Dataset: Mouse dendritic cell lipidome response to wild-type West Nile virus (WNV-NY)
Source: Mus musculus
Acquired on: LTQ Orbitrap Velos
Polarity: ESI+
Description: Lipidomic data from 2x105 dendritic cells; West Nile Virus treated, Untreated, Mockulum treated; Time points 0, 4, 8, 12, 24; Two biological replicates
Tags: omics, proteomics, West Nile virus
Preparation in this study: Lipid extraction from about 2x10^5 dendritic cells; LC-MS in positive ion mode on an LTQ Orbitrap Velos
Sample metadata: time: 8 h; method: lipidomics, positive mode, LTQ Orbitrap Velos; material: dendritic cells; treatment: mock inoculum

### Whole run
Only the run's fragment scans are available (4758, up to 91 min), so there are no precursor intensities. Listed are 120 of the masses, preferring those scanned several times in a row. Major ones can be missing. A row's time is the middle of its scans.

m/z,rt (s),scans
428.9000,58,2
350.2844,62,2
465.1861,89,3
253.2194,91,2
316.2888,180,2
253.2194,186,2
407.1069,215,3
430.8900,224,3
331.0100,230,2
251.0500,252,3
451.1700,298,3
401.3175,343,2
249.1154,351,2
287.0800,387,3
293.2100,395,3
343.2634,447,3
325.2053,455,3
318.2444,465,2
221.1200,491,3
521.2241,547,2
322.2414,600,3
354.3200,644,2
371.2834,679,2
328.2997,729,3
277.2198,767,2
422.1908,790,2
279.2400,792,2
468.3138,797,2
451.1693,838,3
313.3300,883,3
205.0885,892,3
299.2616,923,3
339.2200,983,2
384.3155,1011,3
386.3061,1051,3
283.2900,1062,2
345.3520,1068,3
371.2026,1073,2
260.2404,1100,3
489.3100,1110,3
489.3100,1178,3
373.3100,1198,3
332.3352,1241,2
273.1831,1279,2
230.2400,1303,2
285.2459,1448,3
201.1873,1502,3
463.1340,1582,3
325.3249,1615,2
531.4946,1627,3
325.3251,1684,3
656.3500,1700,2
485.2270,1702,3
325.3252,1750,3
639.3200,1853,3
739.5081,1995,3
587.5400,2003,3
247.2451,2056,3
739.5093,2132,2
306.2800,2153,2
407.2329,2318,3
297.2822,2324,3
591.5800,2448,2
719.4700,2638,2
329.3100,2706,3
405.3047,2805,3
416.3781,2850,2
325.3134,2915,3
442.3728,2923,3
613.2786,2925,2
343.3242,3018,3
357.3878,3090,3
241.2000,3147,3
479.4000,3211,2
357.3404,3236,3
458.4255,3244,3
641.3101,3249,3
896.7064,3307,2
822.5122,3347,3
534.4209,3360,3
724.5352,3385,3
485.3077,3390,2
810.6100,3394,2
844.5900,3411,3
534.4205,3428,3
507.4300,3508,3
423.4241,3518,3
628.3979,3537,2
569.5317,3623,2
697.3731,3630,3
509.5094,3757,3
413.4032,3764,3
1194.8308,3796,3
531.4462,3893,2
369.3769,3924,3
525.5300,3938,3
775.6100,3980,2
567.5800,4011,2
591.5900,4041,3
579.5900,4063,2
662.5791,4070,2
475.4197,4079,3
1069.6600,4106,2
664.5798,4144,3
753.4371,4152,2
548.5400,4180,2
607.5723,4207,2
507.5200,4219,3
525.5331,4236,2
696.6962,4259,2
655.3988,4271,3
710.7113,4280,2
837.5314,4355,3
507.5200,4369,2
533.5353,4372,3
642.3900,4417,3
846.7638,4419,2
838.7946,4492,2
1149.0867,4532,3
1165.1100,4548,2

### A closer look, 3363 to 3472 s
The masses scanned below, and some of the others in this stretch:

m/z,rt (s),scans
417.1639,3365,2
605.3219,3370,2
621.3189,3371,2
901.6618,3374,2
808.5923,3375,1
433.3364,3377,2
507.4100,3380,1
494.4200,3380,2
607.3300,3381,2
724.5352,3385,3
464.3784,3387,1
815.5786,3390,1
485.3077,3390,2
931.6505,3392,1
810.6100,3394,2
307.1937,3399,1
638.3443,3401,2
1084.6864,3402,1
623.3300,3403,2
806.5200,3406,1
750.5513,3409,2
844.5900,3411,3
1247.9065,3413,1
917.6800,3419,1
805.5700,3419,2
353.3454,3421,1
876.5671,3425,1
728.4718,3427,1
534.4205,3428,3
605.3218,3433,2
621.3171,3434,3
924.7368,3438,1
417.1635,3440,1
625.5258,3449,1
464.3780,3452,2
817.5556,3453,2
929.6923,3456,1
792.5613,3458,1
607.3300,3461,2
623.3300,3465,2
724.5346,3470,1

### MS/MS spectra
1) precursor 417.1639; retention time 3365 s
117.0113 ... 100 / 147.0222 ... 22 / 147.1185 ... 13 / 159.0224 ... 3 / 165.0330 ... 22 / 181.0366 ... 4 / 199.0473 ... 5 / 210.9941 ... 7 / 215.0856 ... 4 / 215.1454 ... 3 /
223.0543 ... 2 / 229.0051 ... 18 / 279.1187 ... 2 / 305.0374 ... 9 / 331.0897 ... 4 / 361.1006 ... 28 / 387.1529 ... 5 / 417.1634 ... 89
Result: [M+H]+ of C19H30O6P2; a weak lead is CC(C)(C)c1ccc(OP2OCC3(COP(O)OC3)CO2)c(C(C)(C)C)c1 or something close to it. Estimated probability 0.52.
Assigned peaks: 417.1634 precursor | 387.1529 C18H29O5P2+ (CH2O lost) | 361.1006 C15H23O6P2+ (C4H8 lost) | 331.0897 C14H21O5P2+ (C5H10O lost) | 305.0374 C11H15O6P2+ | 210.9941 C5H9O5P2+ | 147.1185 C11H15+ | 147.0222 C5H8O3P+
Ranked candidates for C19H30O6P2 [M+H]+: 0.35 CC(C)(C)c1ccc(OP2OCC3(COP(O)OC3)CO2)c(C(C)(C)C)c1 | 0.03 CC(C)(C)c1cccc(C(C)(C)C)c1OP1OCC2(COP(O)OC2)CO1 (in silico) | 0.62 something else

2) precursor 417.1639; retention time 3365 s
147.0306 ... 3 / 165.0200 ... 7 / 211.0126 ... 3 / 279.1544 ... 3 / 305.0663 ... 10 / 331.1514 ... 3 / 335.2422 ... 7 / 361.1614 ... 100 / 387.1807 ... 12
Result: Ion formula C19H31O6P2+; adduct and structure open. This scan alone may not settle the call. Much of the strong signal is not assigned to this ion.

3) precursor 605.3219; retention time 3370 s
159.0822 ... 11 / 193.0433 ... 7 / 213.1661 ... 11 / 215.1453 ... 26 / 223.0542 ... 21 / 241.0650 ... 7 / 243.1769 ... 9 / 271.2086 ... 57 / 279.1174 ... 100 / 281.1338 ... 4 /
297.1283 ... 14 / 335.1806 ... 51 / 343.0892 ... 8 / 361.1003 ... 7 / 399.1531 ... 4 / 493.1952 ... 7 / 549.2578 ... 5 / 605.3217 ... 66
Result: Bis (2,4-di-tert-butylphenyl) pentaerythritol diphosphite, CC(C)(C)c1ccc(OP2OCC3(CO2)COP(Oc2ccc(C(C)(C)C)cc2C(C)(C)C)OC3)c(C(C)(C)C)c1 or a close isomer (C33H50O6P2, [M+H]+). Estimated probability 0.91. Likely class: Benzene and substituted derivatives.
Assigned peaks: 605.3217 precursor | 549.2578 C29H43O6P2+ (C4H8 lost) | 493.1952 C25H35O6P2+ | 361.1003 C15H23O6P2+ | 343.0892 C15H21O5P2+ | 271.2086 C19H27O+ | 243.1769 C17H23O+ | 223.0542 C11H12O3P+ | 215.1453 C15H19O+ | 213.1661 C16H21+ | 159.0822 C11H11O+
Ranked candidates for C33H50O6P2 [M+H]+: 0.41 Bis (2,4-di-tert-butylphenyl) pentaerythritol diphosphite, CC(C)(C)c1ccc(OP2OCC3(CO2)COP(Oc2ccc(C(C)(C)C)cc2C(C)(C)C)OC3)c(C(C)(C)C)c1 | 0.59 something else

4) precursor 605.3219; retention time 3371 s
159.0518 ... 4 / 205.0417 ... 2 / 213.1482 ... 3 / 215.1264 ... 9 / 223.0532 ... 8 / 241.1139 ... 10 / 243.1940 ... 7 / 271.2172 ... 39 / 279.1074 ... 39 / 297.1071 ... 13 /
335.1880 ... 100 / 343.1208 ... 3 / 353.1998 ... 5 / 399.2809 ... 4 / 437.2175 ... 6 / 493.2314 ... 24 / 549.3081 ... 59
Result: Ion formula C33H51O6P2+; adduct and structure open. This scan alone may not settle the call.

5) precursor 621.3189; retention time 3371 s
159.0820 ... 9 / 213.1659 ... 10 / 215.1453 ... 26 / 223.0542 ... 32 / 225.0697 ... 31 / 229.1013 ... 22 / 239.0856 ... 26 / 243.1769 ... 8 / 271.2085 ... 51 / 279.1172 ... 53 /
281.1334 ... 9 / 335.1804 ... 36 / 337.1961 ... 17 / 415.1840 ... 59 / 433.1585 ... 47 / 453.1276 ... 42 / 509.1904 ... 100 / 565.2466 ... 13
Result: Likely formula C33H50O7P2 ([M+H]+, ion C33H51O7P2+). Estimated probability 0.93. Likely class: Benzene and substituted derivatives.
Assigned peaks: 509.1904 C25H35O7P2+ | 453.1276 C21H27O7P2+ | 433.1585 C19H31O7P2+ | 415.1840 C20H33O5P2+ | 271.2085 C19H27O+ | 243.1769 C17H23O+ | 225.0697 C11H14O3P+ | 223.0542 C11H12O3P+ | 215.1453 C15H19O+ | 213.1659 C16H21+ | 159.0820 C11H11O+

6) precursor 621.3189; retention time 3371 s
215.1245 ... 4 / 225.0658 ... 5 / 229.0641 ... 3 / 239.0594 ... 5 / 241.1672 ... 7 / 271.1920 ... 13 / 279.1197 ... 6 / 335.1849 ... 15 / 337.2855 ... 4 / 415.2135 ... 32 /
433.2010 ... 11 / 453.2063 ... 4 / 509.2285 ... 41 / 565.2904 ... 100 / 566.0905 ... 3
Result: Likely formula C33H50O7P2 ([M+H]+, ion C33H51O7P2+). Estimated probability 0.89. Likely class: Benzene and substituted derivatives. This scan alone may not settle the call.
Assigned peaks: 565.2904 C30H47O6P2+ (C3H4O lost) | 509.2285 C26H39O6P2+ | 335.1849 C26H23+ | 271.1920 C15H27O4+
Ranked candidates for C33H50O7P2 [M+H]+: 0.29 CC(C)(C)c1ccc(OP2OCC3(CO2)COP(=O)(Oc2ccc(C(C)(C)C)cc2C(C)(C)C)OC3)c(C(C)(C)C)c1 | 0.03 CC(C)(C)c1ccc(OP2(=O)OCC3(CO2)COP(=O)(c2ccc(C(C)(C)C)cc2C(C)(C)C)OC3)c(C(C)(C)C)c1 (in silico) | 0.68 something else

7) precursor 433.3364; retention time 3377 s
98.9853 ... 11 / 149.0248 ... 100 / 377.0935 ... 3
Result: Best ion formula, uncertain: C27H45O4+. Estimated probability 0.58.
Assigned peaks: 149.0248 C8H5O3+
Ranked candidates for C27H44O4 [M+H]+: 0.16 2-O-decyl 1-O-nonyl benzene-1,2-dicarboxylate, CCCCCCCCCCOC(=O)c1ccccc1C(=O)OCCCCCCCCC | 0.84 something else

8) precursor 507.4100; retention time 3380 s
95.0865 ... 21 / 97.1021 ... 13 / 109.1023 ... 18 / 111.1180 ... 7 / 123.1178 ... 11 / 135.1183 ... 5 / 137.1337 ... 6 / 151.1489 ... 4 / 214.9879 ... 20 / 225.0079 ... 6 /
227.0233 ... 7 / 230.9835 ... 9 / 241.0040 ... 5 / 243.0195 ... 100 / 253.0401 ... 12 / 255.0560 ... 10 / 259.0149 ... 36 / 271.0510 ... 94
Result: By mass alone: 111.1180 C8H15+, 97.1021 C7H13+. No formula scored well. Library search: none.

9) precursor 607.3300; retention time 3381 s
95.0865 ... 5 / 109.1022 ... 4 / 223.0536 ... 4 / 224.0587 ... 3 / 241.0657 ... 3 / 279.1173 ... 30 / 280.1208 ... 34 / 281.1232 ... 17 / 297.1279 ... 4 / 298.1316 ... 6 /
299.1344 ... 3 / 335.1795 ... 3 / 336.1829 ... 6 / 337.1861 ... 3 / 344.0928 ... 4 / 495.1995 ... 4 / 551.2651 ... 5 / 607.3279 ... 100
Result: Losses from the precursor: C4H8 to 551.2651. No formula scored well. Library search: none.

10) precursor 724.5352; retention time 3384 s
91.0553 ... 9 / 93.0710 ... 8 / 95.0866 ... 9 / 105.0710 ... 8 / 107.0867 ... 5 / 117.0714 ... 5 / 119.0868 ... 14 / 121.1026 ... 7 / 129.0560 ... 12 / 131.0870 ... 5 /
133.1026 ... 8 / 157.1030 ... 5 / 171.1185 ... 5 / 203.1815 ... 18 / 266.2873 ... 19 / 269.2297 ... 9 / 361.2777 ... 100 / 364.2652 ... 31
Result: Ion formula C41H75NO7P+; adduct and structure open. Estimated probability 1.00. Likely class: Glycerophospholipids.
Assigned peaks: 361.2777 C23H37O3+ | 269.2297 C20H29+ | 266.2873 C18H36N+ | 203.1815 C15H23+ | 171.1185 C13H15+ | 157.1030 C12H13+ | 133.1026 C10H13+ | 131.0870 C10H11+ | 129.0560 C6H9O3+ | 121.1026 C9H13+ | 119.0868 C9H11+ | 117.0714 C9H9+ | 107.0867 C8H11+ | 105.0710 C8H9+ | 95.0866 C7H11+ | 93.0710 C7H9+ | 91.0553 C7H7+

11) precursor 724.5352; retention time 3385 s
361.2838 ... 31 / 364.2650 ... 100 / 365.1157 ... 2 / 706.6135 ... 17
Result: Ion formula C41H75NO7P+; adduct and structure open. Estimated probability 0.99. Likely class: Glycerophospholipids.

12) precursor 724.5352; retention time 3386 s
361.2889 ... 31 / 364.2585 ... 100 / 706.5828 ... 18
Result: Best ion formula, uncertain: C41H75NO7P+. Estimated probability 0.82. Likely class: Glycerophospholipids.
Assigned peaks: 361.2889 C20H42O3P+

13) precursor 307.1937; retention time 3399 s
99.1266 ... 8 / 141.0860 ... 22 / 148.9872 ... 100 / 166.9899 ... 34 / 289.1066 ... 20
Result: Best ion formula, uncertain: C18H27O4+. This scan alone may not settle the call. Much of the strong signal is not assigned to this ion.

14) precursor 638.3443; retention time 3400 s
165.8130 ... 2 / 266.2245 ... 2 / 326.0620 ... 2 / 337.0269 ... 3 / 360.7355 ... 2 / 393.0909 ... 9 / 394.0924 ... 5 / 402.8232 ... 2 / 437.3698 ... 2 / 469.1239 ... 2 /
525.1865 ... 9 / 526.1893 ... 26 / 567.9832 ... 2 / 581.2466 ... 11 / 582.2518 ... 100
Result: Best ion formula, uncertain: C33H54NO7P2+. This ion alone may not settle the call. Much of the strong signal is not assigned to this ion.

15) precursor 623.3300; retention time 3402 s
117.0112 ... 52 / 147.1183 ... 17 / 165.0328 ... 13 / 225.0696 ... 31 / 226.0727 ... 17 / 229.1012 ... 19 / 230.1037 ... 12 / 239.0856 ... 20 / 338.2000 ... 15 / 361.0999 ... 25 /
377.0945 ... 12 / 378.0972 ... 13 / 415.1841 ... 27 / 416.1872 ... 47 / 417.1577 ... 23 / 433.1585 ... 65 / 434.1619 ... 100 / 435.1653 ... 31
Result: Best ion formula, uncertain: C33H53O7P2+. This ion alone may not settle the call. Estimated probability 0.53.
Assigned peaks: 433.1585 C19H31O7P2+ | 415.1841 C20H33O5P2+ | 377.0945 C15H23O7P2+ | 361.0999 C15H23O6P2+ | 239.0856 C12H16O3P+ | 229.1012 C11H18O3P+ | 225.0696 C11H14O3P+ | 165.0328 C5H10O4P+ | 147.1183 C11H15+

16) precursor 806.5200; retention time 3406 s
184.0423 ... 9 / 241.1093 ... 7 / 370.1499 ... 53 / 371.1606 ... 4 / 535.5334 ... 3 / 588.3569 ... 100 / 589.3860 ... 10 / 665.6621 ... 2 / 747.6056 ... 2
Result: Likely formula C48H69N3O6 ([M+Na]+, ion C48H69N3NaO6+). This scan alone may not settle the call. Estimated probability 0.71.
Assigned peaks: 370.1499 C24H20NO3+ | 184.0423 C11H6NO2+
Ranked candidates for C48H69N3O6 [M+Na]+: 0.28 Irganox 3114, CC(C)(C)c1cc(Cn2c(=O)n(Cc3cc(C(C)(C)C)c(O)c(C(C)(C)C)c3)c(=O)n(Cc3cc(C(C)(C)C)c(O)c(C(C)(C)C)c3)c2=O)cc(C(C)(C)C)c1O | 0.72 something else

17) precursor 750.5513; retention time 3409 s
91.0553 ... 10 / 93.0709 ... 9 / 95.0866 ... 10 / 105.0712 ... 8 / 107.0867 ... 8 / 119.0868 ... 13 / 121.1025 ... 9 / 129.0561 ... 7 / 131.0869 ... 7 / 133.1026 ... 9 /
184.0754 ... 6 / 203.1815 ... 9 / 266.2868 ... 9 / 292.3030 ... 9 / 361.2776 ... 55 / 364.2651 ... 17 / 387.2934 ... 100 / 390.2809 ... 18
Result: Ion formula C43H77NO7P+; adduct and structure open. Estimated probability 1.00. Likely class: Glycerophospholipids.
Assigned peaks: 387.2934 C25H39O3+ | 361.2776 C23H37O3+ | 292.3030 C20H38N+ | 266.2868 C18H36N+ | 203.1815 C15H23+ | 184.0754 C5H15NO4P+ | 133.1026 C10H13+ | 131.0869 C10H11+ | 129.0561 C6H9O3+ | 121.1025 C9H13+ | 119.0868 C9H11+ | 107.0867 C8H11+ | 105.0712 C8H9+ | 95.0866 C7H11+ | 93.0709 C7H9+ | 91.0553 C7H7+

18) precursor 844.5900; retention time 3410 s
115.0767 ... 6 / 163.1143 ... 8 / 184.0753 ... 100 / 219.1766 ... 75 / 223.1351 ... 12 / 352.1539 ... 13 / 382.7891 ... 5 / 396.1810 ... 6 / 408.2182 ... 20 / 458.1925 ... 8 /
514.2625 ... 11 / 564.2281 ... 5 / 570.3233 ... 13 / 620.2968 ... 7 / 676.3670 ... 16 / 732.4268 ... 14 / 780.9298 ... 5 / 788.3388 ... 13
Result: The ion is best explained as C49H83NO8P+.
Assigned peaks: 570.3233 C29H49NO8P+ | 514.2625 C25H41NO8P+ | 352.1539 C14H27NO7P+ | 223.1351 C13H19O3+ | 219.1766 C15H23O+ | 184.0753 C5H15NO4P+ | 163.1143 C11H15O+ | 115.0767 C6H11O2+

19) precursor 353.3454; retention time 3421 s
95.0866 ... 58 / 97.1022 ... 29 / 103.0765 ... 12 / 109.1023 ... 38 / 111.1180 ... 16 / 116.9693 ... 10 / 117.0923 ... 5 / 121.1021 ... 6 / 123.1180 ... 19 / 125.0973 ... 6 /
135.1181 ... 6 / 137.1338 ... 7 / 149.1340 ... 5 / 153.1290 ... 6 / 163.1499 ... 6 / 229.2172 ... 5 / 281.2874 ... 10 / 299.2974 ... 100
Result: Best ion formula, uncertain: C23H45O2+. Estimated probability 0.88.
Assigned peaks: 299.2974 C19H39O2+ (C4H6 lost) | 281.2874 C19H37O+ (C4H8O lost) | 229.2172 C14H29O2+ | 163.1499 C12H19+ | 153.1290 C10H17O+ | 149.1340 C11H17+ | 137.1338 C10H17+ | 135.1181 C10H15+ | 125.0973 C8H13O+ | 123.1180 C9H15+ | 121.1021 C9H13+ | 117.0923 C6H13O2+ | 111.1180 C8H15+ | 109.1023 C8H13+ | 103.0765 C5H11O2+ | 97.1022 C7H13+ | 95.0866 C7H11+

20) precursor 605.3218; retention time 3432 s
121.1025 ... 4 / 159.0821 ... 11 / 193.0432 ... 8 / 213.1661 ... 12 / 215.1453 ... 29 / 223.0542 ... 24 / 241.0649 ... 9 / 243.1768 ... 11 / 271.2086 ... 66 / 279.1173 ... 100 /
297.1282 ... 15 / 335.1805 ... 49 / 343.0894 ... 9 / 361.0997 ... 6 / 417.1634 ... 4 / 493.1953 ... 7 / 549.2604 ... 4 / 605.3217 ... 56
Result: Bis (2,4-di-tert-butylphenyl) pentaerythritol diphosphite, CC(C)(C)c1ccc(OP2OCC3(CO2)COP(Oc2ccc(C(C)(C)C)cc2C(C)(C)C)OC3)c(C(C)(C)C)c1 or a close isomer (C33H50O6P2, [M+H]+). Estimated probability 0.91. Likely class: Benzene and substituted derivatives.
Assigned peaks: 605.3217 precursor | 549.2604 C29H43O6P2+ (C4H8 lost) | 493.1953 C25H35O6P2+ | 417.1634 C19H31O6P2+ | 361.0997 C15H23O6P2+ | 343.0894 C15H21O5P2+ | 271.2086 C19H27O+ | 243.1768 C17H23O+ | 223.0542 C11H12O3P+ | 215.1453 C15H19O+ | 213.1661 C16H21+ | 159.0821 C11H11O+
Ranked candidates for C33H50O6P2 [M+H]+: 0.41 Bis (2,4-di-tert-butylphenyl) pentaerythritol diphosphite, CC(C)(C)c1ccc(OP2OCC3(CO2)COP(Oc2ccc(C(C)(C)C)cc2C(C)(C)C)OC3)c(C(C)(C)C)c1 | 0.59 something else

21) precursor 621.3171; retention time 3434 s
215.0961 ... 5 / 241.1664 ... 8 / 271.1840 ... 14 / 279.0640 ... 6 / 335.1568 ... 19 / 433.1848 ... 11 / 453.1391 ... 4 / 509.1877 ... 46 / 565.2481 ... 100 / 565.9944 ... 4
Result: Likely formula C33H50O7P2 ([M+H]+, ion C33H51O7P2+). Estimated probability 0.89. Likely class: Benzene and substituted derivatives. This scan alone may not settle the call.
Assigned peaks: 565.2481 C29H43O7P2+ (C4H8 lost) | 509.1877 C25H35O7P2+
Ranked candidates for C33H50O7P2 [M+H]+: 0.29 CC(C)(C)c1ccc(OP2OCC3(CO2)COP(=O)(Oc2ccc(C(C)(C)C)cc2C(C)(C)C)OC3)c(C(C)(C)C)c1 | 0.03 CC(C)(C)c1ccc(OP2(=O)OCC3(CO2)COP(=O)(c2ccc(C(C)(C)C)cc2C(C)(C)C)OC3)c(C(C)(C)C)c1 (in silico) | 0.68 something else

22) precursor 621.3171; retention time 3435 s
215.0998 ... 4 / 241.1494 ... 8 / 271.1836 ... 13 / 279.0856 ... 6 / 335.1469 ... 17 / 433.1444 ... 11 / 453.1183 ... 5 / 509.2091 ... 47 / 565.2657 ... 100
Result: Ion formula C33H51O7P2+; adduct and structure open. This scan alone may not settle the call.

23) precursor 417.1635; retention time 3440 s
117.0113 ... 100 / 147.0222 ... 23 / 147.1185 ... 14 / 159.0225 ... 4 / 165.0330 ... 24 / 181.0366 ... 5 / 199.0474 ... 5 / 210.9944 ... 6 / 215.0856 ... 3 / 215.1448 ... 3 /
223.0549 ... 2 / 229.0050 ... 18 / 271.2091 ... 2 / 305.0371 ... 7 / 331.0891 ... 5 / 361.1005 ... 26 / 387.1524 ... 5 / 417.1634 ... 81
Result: [M+H]+ of C19H30O6P2; a weak lead is CC(C)(C)c1ccc(OP2OCC3(COP(O)OC3)CO2)c(C(C)(C)C)c1 or something close to it. Estimated probability 0.52.
Assigned peaks: 417.1634 precursor | 387.1524 C18H29O5P2+ (CH2O lost) | 361.1005 C15H23O6P2+ (C4H8 lost) | 331.0891 C14H21O5P2+ (C5H10O lost) | 305.0371 C11H15O6P2+ | 229.0050 C5H11O6P2+ | 210.9944 C5H9O5P2+ | 159.0225 C6H8O3P+ | 147.1185 C11H15+ | 147.0222 C5H8O3P+
Ranked candidates for C19H30O6P2 [M+H]+: 0.35 CC(C)(C)c1ccc(OP2OCC3(COP(O)OC3)CO2)c(C(C)(C)C)c1 | 0.03 CC(C)(C)c1cccc(C(C)(C)C)c1OP1OCC2(COP(O)OC2)CO1 (in silico) | 0.62 something else

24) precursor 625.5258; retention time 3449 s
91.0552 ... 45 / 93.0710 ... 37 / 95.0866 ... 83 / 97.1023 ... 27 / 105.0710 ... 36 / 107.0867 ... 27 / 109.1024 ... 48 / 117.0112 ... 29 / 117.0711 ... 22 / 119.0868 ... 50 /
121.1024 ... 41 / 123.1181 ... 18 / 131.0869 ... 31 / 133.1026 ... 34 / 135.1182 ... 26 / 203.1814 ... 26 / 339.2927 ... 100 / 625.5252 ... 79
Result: Likely formula C41H70O5 ([M+H-H2O]+, ion C41H69O4+). Estimated probability 0.98. Likely class: Glycerolipids.
Assigned peaks: 625.5252 precursor | 339.2927 C21H39O3+ | 203.1814 C15H23+ | 135.1182 C10H15+ | 133.1026 C10H13+ | 131.0869 C10H11+ | 123.1181 C9H15+ | 121.1024 C9H13+ | 119.0868 C9H11+ | 117.0711 C9H9+ | 109.1024 C8H13+ | 107.0867 C8H11+ | 105.0710 C8H9+ | 97.1023 C7H13+ | 95.0866 C7H11+ | 93.0710 C7H9+ | 91.0552 C7H7+

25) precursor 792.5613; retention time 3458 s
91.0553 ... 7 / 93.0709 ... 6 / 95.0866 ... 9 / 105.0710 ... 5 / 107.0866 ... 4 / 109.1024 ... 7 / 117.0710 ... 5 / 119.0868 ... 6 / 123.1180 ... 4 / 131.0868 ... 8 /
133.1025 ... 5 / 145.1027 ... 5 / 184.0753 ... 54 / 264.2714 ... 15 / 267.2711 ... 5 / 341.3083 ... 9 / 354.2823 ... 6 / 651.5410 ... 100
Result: Ion formula C45H79NO8P+; adduct and structure open. Estimated probability 1.00. Likely class: Glycerophospholipids.
Assigned peaks: 651.5410 C43H71O4+ | 341.3083 C21H41O3+ | 267.2711 C18H35O+ | 264.2714 C18H34N+ | 184.0753 C5H15NO4P+ | 145.1027 C11H13+ | 133.1025 C10H13+ | 131.0868 C10H11+ | 119.0868 C9H11+ | 117.0710 C9H9+ | 109.1024 C8H13+ | 105.0710 C8H9+ | 95.0866 C7H11+ | 93.0709 C7H9+ | 91.0553 C7H7+

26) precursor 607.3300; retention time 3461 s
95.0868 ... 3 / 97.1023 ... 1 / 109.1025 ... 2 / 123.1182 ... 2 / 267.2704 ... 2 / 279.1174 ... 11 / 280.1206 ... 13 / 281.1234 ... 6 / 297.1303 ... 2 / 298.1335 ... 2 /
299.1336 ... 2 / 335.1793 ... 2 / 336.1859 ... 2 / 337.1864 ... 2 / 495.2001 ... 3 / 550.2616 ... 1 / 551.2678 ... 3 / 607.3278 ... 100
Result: Losses from the precursor: C4H8 to 551.2678. By mass alone: 109.1025 C8H13+, 97.1023 C7H13+, 95.0868 C7H11+. No formula scored well. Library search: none.

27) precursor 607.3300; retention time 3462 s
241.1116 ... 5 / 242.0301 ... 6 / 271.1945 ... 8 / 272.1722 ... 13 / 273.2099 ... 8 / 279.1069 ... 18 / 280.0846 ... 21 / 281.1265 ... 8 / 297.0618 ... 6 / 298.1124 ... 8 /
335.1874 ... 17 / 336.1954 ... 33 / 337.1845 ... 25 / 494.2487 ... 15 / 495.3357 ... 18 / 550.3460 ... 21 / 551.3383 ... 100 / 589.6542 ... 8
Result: Best ion formula, uncertain: C33H51O6P2+. What was isolated is the M+2 isotope of that ion.

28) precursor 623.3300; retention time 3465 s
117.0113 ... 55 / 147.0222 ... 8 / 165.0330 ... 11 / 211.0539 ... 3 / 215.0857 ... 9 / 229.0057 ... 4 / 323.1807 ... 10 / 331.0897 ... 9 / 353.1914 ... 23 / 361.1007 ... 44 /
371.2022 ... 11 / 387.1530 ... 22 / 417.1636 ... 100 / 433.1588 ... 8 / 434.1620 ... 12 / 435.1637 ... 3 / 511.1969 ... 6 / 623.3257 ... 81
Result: Formula candidates: C33H53O7P2+ 0.23. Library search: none.

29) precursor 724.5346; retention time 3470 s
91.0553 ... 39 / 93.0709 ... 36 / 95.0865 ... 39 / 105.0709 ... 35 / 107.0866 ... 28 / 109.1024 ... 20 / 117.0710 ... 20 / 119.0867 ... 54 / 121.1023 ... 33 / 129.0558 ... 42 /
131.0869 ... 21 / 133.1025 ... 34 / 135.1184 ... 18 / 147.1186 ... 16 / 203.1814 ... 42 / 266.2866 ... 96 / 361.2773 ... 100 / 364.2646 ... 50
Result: Ion formula C41H75NO7P+; adduct and structure open. Estimated probability 1.00. Likely class: Glycerophospholipids.
Assigned peaks: 361.2773 C23H37O3+ | 266.2866 C18H36N+ | 203.1814 C15H23+ | 147.1186 C11H15+ | 135.1184 C10H15+ | 133.1025 C10H13+ | 131.0869 C10H11+ | 129.0558 C6H9O3+ | 121.1023 C9H13+ | 119.0867 C9H11+ | 117.0710 C9H9+ | 109.1024 C8H13+ | 107.0866 C8H11+ | 105.0709 C8H9+ | 95.0865 C7H11+ | 93.0709 C7H9+ | 91.0553 C7H7+

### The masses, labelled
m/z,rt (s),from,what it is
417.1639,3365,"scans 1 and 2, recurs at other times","tentatively CC(C)(C)c1ccc(OP2OCC3(COP(O)OC3)CO2)c(C(C)(C)C)c1 or an isomer, C19H30O6P2 [M+H]+, usually a lab contaminant (perhaps background, or a peak's tail)"
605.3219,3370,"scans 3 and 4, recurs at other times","Bis (2,4-di-tert-butylphenyl) pentaerythritol diphosphite or an isomer, C33H50O6P2 [M+H]+, usually a lab contaminant (perhaps background, or a peak's tail)"
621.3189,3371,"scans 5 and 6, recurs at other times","probably C33H50O7P2 [M+H]+ (perhaps background, or a peak's tail)"
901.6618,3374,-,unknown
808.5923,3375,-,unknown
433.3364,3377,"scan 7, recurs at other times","tentatively C27H45O4+ (perhaps background, or a peak's tail)"
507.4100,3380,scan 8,unknown
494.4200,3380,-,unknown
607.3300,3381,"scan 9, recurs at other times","unknown (perhaps background, or a peak's tail)"
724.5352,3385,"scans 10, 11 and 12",C41H75NO7P+
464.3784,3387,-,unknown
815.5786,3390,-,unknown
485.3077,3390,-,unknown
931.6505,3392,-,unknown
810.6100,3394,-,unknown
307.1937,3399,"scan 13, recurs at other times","tentatively C18H27O4+ (the spectrum may be mixed) (perhaps background, or a peak's tail)"
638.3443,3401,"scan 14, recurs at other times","tentatively C33H54NO7P2+ (the spectrum may be mixed) (perhaps background, or a peak's tail)"
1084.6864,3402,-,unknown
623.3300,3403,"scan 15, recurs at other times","tentatively C33H53O7P2+ (perhaps background, or a peak's tail)"
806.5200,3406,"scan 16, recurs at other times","probably C48H69N3O6 [M+Na]+ (perhaps background, or a peak's tail)"
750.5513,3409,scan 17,C43H77NO7P+
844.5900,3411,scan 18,C49H83NO8P+
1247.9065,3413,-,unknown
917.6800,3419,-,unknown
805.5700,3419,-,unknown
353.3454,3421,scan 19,tentatively C23H45O2+
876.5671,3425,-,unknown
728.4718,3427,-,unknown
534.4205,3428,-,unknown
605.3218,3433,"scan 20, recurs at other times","Bis (2,4-di-tert-butylphenyl) pentaerythritol diphosphite or an isomer, C33H50O6P2 [M+H]+, usually a lab contaminant (perhaps background, or a peak's tail)"
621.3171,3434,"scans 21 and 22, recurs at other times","probably C33H50O7P2 [M+H]+ (perhaps background, or a peak's tail)"
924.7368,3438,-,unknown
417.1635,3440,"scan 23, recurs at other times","tentatively CC(C)(C)c1ccc(OP2OCC3(COP(O)OC3)CO2)c(C(C)(C)C)c1 or an isomer, C19H30O6P2 [M+H]+, usually a lab contaminant (perhaps background, or a peak's tail)"
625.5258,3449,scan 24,probably C41H70O5 [M+H-H2O]+
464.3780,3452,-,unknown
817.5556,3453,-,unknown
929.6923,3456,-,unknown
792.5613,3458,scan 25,C45H79NO8P+
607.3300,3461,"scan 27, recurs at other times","perhaps an isotope peak of C33H51O6P2+ (perhaps background, or a peak's tail)"
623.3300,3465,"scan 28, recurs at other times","unknown (perhaps background, or a peak's tail)"
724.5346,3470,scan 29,C41H75NO7P+